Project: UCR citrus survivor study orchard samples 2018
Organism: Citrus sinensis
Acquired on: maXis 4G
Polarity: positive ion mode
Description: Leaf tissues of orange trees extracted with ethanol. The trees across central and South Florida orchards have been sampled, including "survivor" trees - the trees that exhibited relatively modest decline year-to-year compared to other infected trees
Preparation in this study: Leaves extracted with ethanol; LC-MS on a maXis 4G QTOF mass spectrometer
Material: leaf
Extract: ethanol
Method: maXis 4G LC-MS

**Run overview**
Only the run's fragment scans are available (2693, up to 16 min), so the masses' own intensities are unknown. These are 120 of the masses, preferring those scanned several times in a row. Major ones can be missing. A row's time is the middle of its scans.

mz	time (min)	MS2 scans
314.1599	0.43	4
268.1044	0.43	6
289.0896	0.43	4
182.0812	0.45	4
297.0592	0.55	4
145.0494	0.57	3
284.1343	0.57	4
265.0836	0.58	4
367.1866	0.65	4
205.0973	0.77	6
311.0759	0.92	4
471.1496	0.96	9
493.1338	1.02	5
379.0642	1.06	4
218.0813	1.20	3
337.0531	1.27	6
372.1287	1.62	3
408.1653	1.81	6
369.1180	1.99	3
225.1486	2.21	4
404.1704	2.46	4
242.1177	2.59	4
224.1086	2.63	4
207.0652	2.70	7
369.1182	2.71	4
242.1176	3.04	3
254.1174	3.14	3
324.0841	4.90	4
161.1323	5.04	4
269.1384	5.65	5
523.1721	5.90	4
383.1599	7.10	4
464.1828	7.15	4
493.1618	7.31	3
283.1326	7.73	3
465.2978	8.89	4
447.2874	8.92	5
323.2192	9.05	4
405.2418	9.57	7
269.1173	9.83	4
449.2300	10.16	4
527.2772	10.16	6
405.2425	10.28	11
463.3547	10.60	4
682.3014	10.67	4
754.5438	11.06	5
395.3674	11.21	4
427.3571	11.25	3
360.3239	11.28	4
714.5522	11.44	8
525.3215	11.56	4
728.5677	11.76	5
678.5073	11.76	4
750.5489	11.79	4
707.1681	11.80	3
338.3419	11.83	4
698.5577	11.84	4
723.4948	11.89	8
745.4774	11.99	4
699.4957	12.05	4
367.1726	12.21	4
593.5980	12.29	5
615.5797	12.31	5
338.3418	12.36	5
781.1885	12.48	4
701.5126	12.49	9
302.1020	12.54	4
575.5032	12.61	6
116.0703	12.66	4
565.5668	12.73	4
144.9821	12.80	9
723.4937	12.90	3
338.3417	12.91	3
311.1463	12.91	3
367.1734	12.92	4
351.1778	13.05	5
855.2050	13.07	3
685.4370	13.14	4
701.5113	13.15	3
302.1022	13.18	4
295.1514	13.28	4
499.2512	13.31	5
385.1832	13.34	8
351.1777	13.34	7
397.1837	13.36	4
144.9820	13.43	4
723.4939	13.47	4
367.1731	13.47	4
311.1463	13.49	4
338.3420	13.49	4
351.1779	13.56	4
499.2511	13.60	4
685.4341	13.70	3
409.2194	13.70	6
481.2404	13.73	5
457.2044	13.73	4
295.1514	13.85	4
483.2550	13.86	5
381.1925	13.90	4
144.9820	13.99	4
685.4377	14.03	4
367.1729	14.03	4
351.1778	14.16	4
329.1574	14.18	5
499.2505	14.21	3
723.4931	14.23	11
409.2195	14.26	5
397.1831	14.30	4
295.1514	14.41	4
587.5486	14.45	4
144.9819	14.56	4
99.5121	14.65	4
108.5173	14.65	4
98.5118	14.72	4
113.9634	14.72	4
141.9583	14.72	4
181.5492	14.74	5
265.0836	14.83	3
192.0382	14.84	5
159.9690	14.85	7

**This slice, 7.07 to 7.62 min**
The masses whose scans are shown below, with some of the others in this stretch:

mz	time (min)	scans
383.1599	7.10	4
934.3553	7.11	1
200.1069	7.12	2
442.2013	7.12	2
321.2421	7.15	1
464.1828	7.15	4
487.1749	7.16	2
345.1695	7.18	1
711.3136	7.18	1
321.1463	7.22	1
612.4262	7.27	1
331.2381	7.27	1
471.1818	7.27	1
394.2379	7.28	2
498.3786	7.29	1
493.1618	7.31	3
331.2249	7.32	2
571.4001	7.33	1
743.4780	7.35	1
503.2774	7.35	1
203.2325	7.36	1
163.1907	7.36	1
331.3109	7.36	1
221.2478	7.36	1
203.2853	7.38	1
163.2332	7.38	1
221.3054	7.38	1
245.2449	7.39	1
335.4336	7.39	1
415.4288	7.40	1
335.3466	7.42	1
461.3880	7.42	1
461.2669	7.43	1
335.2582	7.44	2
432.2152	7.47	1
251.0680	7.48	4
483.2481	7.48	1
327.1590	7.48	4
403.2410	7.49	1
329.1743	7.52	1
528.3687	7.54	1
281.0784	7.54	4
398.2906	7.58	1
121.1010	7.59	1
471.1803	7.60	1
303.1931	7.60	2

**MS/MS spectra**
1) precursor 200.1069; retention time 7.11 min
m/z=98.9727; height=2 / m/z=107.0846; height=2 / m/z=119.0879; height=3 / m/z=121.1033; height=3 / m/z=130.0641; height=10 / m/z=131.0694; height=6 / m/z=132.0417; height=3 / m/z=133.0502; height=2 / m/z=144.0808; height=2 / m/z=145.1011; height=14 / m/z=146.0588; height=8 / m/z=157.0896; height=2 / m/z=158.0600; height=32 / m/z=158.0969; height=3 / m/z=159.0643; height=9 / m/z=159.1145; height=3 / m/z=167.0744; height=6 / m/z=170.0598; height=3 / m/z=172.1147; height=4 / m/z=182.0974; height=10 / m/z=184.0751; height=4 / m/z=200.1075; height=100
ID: Composition C13H14NO+; not identified further. A better scan would help confirm this. (p = 0.97).
Peak formulas, by exact mass: 200.1075 = C13H14NO+ precursor; 184.0751 = C12H10NO+ loss of CH4; 170.0598 = C11H8NO+ loss of C2H6; 158.0969 = C11H12N+ loss of C2H2O; 158.0600 = C10H8NO+ loss of C3H6; 146.0588 = C9H8NO+ loss of C4H6; 145.1011 = C11H13+ loss of C2HNO; 144.0808 = C10H10N+ loss of C3H4O; 130.0641 = C9H8N+ loss of C4H6O; 107.0846 = C8H11+ loss of C5H3NO
Candidates for C13H13NO [M+H]+, with the chance of each: 1,2,3,4-Tetrahydro-acridin-9-ol, Oc1c2c(nc3ccccc13)CCCC2 13%; 3-(3'-Methyl-2'-butenylidene)-2-indolinone, CC(C)=CC=C1C(=O)Nc2ccccc21 7%; 2-(3-methylbut-2-enylidene)-1H-indol-3-one, CC(C)=CC=C1Nc2ccccc2C1=O 5%; not listed 75%

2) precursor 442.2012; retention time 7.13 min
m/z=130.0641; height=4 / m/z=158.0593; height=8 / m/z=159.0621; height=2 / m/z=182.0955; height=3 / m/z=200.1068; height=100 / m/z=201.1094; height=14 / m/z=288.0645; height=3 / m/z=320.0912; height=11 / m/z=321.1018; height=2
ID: Best ion formula, uncertain: C28H28NO4+. (p = 0.50).
Peak formulas, by exact mass: 320.0912 = C19H14NO4+; 200.1068 = C13H14NO+; 158.0593 = C10H8NO+; 130.0641 = C9H8N+

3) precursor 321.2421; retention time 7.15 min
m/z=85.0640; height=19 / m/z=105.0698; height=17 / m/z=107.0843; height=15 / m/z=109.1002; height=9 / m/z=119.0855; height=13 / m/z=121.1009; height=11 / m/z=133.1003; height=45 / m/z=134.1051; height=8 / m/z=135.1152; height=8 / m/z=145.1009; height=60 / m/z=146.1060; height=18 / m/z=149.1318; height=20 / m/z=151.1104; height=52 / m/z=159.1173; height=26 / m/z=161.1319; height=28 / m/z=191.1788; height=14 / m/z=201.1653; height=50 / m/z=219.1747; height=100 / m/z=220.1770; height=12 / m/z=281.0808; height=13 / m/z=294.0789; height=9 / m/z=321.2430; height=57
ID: Likely formula C20H32O3 ([M+H]+, ion C20H33O3+). (p = 0.71).
Peak formulas, by exact mass: 321.2430 = C20H33O3+ precursor; 219.1747 = C15H23O+; 191.1788 = C14H23+; 161.1319 = C12H17+; 159.1173 = C12H15+; 149.1318 = C11H17+; 145.1009 = C11H13+; 133.1003 = C10H13+; 121.1009 = C9H13+; 119.0855 = C9H11+; 109.1002 = C8H13+; 105.0698 = C8H9+; 85.0640 = C5H9O+

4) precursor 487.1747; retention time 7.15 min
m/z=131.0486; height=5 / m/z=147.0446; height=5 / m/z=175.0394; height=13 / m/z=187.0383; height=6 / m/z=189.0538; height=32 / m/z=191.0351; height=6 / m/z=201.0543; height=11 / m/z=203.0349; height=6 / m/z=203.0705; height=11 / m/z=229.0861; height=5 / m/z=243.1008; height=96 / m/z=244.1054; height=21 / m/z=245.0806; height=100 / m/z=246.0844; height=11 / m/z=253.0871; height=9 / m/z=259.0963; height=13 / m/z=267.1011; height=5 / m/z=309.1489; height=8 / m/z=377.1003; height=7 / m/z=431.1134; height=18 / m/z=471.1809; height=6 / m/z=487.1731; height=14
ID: Likely formula C29H26O7 ([M+H]+, ion C29H27O7+). (p = 0.76).
Peak formulas, by exact mass: 487.1731 = C29H27O7+ precursor; 431.1134 = C25H19O7+ loss of C4H8; 377.1003 = C22H17O6+; 309.1489 = C20H21O3+; 267.1011 = C17H15O3+; 259.0963 = C15H15O4+; 245.0806 = C14H13O4+; 243.1008 = C15H15O3+; 229.0861 = C14H13O3+; 203.0705 = C12H11O3+; 201.0543 = C12H9O3+; 189.0538 = C11H9O3+; 187.0383 = C11H7O3+; 175.0394 = C10H7O3+; 147.0446 = C9H7O2+; 131.0486 = C9H7O+

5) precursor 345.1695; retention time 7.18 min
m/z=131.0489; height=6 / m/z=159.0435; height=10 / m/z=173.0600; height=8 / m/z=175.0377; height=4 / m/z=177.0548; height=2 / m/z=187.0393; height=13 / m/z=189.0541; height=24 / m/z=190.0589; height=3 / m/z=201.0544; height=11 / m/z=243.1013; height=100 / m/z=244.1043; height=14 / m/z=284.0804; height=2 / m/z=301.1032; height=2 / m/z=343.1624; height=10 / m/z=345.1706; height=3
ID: Likely formula C20H24O5 ([M+H]+, ion C20H25O5+). (p = 0.95). Likely class: Coumarins and derivatives.
Peak formulas, by exact mass: 345.1706 = C20H25O5+ precursor; 243.1013 = C15H15O3+; 201.0544 = C12H9O3+; 189.0541 = C11H9O3+; 187.0393 = C11H7O3+; 175.0377 = C10H7O3+; 173.0600 = C11H9O2+; 159.0435 = C10H7O2+; 131.0489 = C9H7O+
Candidates for C20H24O5 [M+H]+, with the chance of each: C=C(C)C(COC(=O)CC(C)C)c1c(OC)ccc2ccc(=O)oc12 7%; COc1ccc2ccc(=O)oc2c1CC=C(C)COC(=O)CC(C)C 5%; not listed 88%

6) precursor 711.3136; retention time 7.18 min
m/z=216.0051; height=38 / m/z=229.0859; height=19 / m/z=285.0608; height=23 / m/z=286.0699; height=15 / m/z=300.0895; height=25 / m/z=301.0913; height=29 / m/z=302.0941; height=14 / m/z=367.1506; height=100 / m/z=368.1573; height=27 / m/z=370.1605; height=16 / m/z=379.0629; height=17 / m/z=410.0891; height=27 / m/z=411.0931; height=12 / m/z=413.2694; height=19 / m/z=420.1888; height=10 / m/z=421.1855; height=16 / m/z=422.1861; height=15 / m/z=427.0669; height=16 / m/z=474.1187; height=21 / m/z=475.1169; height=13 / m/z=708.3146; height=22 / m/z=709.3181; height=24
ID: Appears at about the same time as scan 5, and the two masses fit one molecule, C20H24O5, as [M+H]+ there and [2M+Na]+ here. So this ion is probably C40H48NaO10+.
Peak formulas, by exact mass: 427.0669 = C21H15O10+; 421.1855 = C22H29O8+; 420.1888 = C24H29NaO5+•; 413.2694 = C26H37O4+; 379.0629 = C15H16NaO10+; 368.1573 = C20H25NaO5+•; 367.1506 = C20H24NaO5+; 301.0913 = C13H17O8+; 285.0608 = C12H13O8+; 229.0859 = C14H13O3+

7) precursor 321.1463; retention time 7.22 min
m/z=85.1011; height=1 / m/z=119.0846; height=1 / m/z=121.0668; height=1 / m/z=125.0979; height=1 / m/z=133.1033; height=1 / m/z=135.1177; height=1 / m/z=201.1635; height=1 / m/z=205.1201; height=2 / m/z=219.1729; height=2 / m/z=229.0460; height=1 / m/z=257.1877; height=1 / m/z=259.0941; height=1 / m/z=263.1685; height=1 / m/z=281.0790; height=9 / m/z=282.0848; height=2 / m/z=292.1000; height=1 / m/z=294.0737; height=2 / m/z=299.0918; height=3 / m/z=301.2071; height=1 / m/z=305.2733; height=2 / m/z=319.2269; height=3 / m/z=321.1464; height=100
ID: Composition C19H22NaO3+; not identified further. This ion alone may not settle the call.

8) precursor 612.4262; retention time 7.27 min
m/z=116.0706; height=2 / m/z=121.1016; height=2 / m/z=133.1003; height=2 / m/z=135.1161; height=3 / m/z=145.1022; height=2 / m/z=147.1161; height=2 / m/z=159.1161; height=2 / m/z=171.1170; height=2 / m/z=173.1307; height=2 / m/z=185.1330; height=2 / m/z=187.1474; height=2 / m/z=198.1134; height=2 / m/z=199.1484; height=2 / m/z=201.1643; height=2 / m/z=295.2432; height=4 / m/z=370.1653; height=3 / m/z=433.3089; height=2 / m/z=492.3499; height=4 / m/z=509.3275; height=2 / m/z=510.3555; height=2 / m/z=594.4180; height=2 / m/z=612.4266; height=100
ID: Best ion formula, uncertain: C37H58NO6+. (p = 0.59).
Peak formulas, by exact mass: 612.4266 = C37H58NO6+ precursor; 510.3555 = C32H48NO4+; 433.3089 = C30H41O2+; 370.1653 = C21H24NO5+; 201.1643 = C15H21+; 199.1484 = C15H19+; 187.1474 = C14H19+; 185.1330 = C14H17+; 171.1170 = C13H15+; 159.1161 = C12H15+; 147.1161 = C11H15+; 135.1161 = C10H15+; 133.1003 = C10H13+; 121.1016 = C9H13+; 116.0706 = C5H10NO2+

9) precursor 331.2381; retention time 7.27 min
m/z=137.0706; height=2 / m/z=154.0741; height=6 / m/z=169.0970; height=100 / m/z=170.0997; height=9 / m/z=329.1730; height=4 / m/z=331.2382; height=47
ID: Best ion formula, uncertain: C20H31N2O2+. (p = 0.57).
Peak formulas, by exact mass: 331.2382 = C20H31N2O2+ precursor; 169.0970 = C8H13N2O2+

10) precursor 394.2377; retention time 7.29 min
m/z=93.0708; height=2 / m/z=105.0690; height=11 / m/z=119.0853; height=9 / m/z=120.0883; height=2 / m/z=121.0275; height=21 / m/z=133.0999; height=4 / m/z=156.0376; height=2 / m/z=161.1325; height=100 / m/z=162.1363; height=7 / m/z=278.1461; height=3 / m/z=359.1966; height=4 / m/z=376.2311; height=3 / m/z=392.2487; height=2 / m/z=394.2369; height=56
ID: Best ion formula, uncertain: C25H32NO3+. (p = 0.85).
Peak formulas, by exact mass: 394.2369 = C25H32NO3+ precursor; 161.1325 = C12H17+; 121.0275 = C7H5O2+; 119.0853 = C9H11+; 105.0690 = C8H9+

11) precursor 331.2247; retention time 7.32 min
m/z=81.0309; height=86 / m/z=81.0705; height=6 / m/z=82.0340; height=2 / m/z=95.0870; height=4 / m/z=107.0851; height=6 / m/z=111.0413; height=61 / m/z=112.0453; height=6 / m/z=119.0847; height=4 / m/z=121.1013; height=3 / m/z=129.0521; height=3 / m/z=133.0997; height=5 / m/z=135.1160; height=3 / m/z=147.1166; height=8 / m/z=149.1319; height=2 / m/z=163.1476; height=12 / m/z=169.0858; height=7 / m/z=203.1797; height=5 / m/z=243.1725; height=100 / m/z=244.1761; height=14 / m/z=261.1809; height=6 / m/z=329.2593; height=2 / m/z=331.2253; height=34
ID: Likely formula C19H32O3 ([M+Na]+, ion C19H32NaO3+). (p = 0.71). Likely class: Prenol lipids.
Peak formulas, by exact mass: 331.2253 = C19H32NaO3+ precursor; 261.1809 = C15H26NaO2+ loss of C4H6O; 243.1725 = C15H24NaO+ loss of C4H8O2; 203.1797 = C15H23+; 169.0858 = C9H13O3+; 163.1476 = C12H19+; 147.1166 = C11H15+; 119.0847 = C9H11+; 111.0413 = C4H8NaO2+; 107.0851 = C8H11+; 81.0705 = C6H9+; 81.0309 = C3H6NaO+
Candidates for C19H32O3 [M+Na]+, with the chance of each: CC1=CC2C(CC1OC(=O)C(C)C)C(C)CCC2C(C)(C)O 23%; not listed 77%

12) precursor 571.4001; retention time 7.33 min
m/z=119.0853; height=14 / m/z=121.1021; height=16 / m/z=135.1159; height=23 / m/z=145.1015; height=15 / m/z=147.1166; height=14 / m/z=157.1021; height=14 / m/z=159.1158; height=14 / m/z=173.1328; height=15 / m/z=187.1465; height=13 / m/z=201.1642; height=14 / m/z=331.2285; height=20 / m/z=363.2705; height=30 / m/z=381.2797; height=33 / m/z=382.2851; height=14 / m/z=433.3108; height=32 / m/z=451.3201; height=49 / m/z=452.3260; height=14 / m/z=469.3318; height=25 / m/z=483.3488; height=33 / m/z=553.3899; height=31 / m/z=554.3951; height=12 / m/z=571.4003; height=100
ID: Composition C35H55O6+; not identified further. (p = 0.99).
Peak formulas, by exact mass: 571.4003 = C35H55O6+ precursor; 553.3899 = C35H53O5+ loss of H2O; 469.3318 = C30H45O4+; 451.3201 = C30H43O3+; 381.2797 = C26H37O2+; 201.1642 = C15H21+; 173.1328 = C13H17+; 159.1158 = C12H15+; 147.1166 = C11H15+; 145.1015 = C11H13+; 135.1159 = C10H15+; 119.0853 = C9H11+

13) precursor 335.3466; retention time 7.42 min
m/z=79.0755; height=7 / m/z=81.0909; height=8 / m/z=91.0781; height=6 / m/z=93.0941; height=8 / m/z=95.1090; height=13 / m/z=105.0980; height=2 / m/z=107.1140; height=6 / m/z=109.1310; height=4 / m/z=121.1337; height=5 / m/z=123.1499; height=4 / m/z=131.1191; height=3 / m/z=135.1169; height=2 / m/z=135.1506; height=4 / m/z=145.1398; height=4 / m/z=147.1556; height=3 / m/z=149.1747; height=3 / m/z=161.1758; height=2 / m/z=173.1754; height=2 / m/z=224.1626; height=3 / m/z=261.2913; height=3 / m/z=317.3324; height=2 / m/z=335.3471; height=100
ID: Fragments with one fitting formula: 135.1169 C10H15+. No confident formula. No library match.

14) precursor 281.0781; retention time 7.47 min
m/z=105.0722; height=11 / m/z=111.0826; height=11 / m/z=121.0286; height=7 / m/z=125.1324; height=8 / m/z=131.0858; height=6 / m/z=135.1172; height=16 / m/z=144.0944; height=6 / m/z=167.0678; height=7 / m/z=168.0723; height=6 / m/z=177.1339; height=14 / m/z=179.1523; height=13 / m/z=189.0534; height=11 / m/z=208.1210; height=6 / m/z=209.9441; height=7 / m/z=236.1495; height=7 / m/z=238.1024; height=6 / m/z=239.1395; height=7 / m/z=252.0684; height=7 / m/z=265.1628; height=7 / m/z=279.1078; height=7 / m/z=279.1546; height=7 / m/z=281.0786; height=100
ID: Best ion formula, uncertain: C15H14NaO4+. A better scan would help confirm this.

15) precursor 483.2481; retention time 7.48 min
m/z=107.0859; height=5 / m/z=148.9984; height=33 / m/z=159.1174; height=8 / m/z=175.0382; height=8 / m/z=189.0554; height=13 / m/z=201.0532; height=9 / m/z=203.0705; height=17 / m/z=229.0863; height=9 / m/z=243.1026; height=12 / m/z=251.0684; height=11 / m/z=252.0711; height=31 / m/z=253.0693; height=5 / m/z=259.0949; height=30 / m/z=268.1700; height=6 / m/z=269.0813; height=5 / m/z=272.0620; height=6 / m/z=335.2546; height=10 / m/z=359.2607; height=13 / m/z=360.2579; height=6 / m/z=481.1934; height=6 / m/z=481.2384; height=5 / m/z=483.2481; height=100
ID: Composition C23H41NaO7P+; not identified further. A better scan would help confirm this.

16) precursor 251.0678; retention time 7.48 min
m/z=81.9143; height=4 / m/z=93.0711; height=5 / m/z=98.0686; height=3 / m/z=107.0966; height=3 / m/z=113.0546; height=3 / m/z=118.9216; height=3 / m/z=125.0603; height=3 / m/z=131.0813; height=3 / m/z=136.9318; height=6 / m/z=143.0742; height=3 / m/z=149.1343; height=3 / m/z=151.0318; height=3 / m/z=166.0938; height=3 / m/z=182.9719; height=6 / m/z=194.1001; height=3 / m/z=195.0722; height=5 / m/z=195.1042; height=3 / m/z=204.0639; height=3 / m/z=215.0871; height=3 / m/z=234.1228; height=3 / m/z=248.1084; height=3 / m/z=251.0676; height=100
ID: Composition C14H12NaO3+; not identified further. This ion alone may not settle the call.

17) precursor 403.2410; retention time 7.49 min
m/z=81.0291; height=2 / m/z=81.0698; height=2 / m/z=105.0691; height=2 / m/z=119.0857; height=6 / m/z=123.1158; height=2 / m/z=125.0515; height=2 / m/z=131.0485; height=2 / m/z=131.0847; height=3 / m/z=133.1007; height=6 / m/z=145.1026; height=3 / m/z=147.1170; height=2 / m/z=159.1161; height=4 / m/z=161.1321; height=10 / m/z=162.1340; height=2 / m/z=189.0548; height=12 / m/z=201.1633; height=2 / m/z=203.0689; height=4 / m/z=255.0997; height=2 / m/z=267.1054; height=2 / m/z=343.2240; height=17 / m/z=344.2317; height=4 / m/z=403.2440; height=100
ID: Fragments with one fitting formula: 161.1321 C12H17+, 159.1161 C12H15+, 147.1170 C11H15+, 133.1007 C10H13+, 131.0847 C10H11+, 119.0857 C9H11+, 105.0691 C8H9+, 81.0698 C6H9+. No confident formula. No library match.

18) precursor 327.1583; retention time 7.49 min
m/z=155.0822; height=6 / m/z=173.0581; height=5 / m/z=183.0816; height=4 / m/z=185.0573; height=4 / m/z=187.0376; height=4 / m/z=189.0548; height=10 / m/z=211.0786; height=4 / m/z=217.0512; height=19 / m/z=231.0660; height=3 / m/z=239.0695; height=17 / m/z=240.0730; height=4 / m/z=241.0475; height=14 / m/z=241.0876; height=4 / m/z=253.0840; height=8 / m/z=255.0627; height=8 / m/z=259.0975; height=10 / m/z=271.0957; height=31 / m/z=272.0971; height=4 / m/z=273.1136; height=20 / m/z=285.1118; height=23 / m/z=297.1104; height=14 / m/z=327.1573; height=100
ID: Composition C20H23O4+; not identified further. A better scan would help confirm this.

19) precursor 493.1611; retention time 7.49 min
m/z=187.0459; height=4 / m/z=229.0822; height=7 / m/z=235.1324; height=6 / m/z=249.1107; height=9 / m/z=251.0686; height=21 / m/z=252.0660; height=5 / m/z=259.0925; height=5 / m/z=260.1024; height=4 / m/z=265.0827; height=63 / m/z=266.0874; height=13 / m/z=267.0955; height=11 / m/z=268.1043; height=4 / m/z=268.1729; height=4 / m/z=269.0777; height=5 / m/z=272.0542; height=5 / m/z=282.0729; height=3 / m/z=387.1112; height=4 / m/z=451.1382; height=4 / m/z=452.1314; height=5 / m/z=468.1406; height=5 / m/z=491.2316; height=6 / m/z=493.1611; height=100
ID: Likely formula C29H26O6 ([M+Na]+, ion C29H26NaO6+). A better scan would help confirm this. (p = 0.77).
Peak formulas, by exact mass: 493.1611 = C29H26NaO6+ precursor; 269.0777 = C14H14NaO4+; 265.0827 = C15H14NaO3+; 249.1107 = C14H17O4+; 235.1324 = C14H19O3+; 229.0822 = C12H14NaO3+

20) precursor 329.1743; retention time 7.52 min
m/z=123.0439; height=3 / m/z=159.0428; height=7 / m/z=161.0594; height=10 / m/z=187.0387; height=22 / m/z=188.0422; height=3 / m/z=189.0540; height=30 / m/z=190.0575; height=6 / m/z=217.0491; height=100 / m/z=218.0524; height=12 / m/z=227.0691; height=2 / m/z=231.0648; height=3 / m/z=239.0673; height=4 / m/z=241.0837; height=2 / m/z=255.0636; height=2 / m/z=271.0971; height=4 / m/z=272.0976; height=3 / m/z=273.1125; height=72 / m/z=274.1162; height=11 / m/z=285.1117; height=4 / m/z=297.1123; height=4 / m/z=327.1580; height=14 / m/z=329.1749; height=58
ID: Likely formula C20H24O4 ([M+H]+, ion C20H25O4+). (p = 0.99).
Peak formulas, by exact mass: 329.1749 = C20H25O4+ precursor; 273.1125 = C16H17O4+ loss of C4H8; 217.0491 = C12H9O4+; 189.0540 = C11H9O3+; 187.0387 = C11H7O3+; 161.0594 = C10H9O2+

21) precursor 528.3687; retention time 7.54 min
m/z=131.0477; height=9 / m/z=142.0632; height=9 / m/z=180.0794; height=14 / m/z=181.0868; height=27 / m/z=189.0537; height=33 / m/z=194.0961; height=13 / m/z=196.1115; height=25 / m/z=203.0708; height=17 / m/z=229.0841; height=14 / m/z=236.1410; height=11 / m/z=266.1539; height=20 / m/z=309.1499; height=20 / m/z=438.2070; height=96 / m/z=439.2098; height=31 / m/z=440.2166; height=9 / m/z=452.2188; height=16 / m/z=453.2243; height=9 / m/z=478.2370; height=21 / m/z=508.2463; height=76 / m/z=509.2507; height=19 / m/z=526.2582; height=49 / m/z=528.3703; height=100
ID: Best ion formula, uncertain: C32H50NO5+. This ion alone may not settle the call. Much of the strong signal is not assigned to this ion.

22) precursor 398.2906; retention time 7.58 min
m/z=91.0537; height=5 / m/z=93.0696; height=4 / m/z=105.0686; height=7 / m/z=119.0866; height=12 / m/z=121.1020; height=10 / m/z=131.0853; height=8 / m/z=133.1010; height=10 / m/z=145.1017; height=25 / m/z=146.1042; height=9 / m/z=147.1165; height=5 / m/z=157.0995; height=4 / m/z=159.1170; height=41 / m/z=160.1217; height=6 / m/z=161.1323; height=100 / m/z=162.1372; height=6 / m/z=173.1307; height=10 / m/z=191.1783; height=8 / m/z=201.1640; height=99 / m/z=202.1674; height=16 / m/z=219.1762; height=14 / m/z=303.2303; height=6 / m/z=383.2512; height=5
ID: Likely formula C22H36O5 ([M+NH4]+, ion C22H40NO5+). (p = 0.96). Likely class: Prenol lipids.
Peak formulas, by exact mass: 303.2303 = C20H31O2+; 201.1640 = C15H21+; 191.1783 = C14H23+; 161.1323 = C12H17+; 159.1170 = C12H15+; 147.1165 = C11H15+; 145.1017 = C11H13+; 133.1010 = C10H13+; 131.0853 = C10H11+; 121.1020 = C9H13+; 93.0696 = C7H9+; 91.0537 = C7H7+

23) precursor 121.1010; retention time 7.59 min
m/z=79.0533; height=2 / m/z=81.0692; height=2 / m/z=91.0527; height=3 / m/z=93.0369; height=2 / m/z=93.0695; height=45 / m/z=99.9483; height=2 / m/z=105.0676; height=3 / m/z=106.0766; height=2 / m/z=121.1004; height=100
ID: Composition C9H13+; not identified further. A better scan would help confirm this. (p = 0.98).
Peak formulas, by exact mass: 121.1004 = C9H13+ precursor; 93.0695 = C7H9+ loss of C2H4; 81.0692 = C6H9+ loss of C3H4

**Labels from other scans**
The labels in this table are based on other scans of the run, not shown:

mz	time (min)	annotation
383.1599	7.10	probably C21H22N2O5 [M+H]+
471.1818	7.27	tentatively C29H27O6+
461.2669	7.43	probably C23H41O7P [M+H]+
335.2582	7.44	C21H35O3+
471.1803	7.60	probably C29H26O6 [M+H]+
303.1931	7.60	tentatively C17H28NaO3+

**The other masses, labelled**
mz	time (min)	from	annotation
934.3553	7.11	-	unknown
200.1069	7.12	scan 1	probably C13H14NO+
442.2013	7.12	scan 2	tentatively C28H28NO4+
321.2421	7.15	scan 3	probably C20H32O3 [M+H]+
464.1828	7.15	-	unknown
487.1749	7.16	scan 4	probably C29H26O7 [M+H]+
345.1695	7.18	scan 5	probably C20H24O5 [M+H]+
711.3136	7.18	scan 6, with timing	probably [2M+Na]+ of the molecule that gives 345.1695 (C20H24O5)
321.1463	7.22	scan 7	probably C19H22NaO3+
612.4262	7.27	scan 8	tentatively C37H58NO6+
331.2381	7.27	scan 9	tentatively C20H31N2O2+
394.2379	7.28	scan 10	tentatively C25H32NO3+
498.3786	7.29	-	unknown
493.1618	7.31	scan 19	probably C29H26O6 [M+Na]+
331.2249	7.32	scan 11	probably C19H32O3 [M+Na]+
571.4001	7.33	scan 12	C35H55O6+
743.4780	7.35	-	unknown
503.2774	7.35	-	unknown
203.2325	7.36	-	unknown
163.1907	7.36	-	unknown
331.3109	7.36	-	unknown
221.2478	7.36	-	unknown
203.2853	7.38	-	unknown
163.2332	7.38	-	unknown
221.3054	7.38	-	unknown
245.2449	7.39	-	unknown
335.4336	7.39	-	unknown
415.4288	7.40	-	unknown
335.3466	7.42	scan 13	unknown
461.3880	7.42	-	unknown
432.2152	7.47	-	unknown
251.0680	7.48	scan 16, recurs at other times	probably C14H12NaO3+ (perhaps background, or a peak's tail)
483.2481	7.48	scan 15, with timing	probably [M+Na]+ of the molecule that gives 461.2669 (C23H41O7P)
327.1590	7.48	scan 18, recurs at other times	probably C20H23O4+ (perhaps background, or a peak's tail)
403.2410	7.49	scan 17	unknown
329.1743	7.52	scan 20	probably C20H24O4 [M+H]+
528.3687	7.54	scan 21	tentatively C32H50NO5+ (the spectrum may be mixed)
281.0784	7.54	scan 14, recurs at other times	tentatively C15H14NaO4+ (perhaps background, or a peak's tail)
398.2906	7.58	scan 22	probably C22H36O5 [M+NH4]+
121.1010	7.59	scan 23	probably C9H13+

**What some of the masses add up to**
- At 7.18 min, 2 masses probably come from one molecule, C20H24O5: 345.1695 [M+H]+ and 711.3136 [2M+Na]+.
- At 7.43 min, 2 masses probably come from one molecule, C23H41O7P: 461.2669 [M+H]+ and 483.2481 [M+Na]+.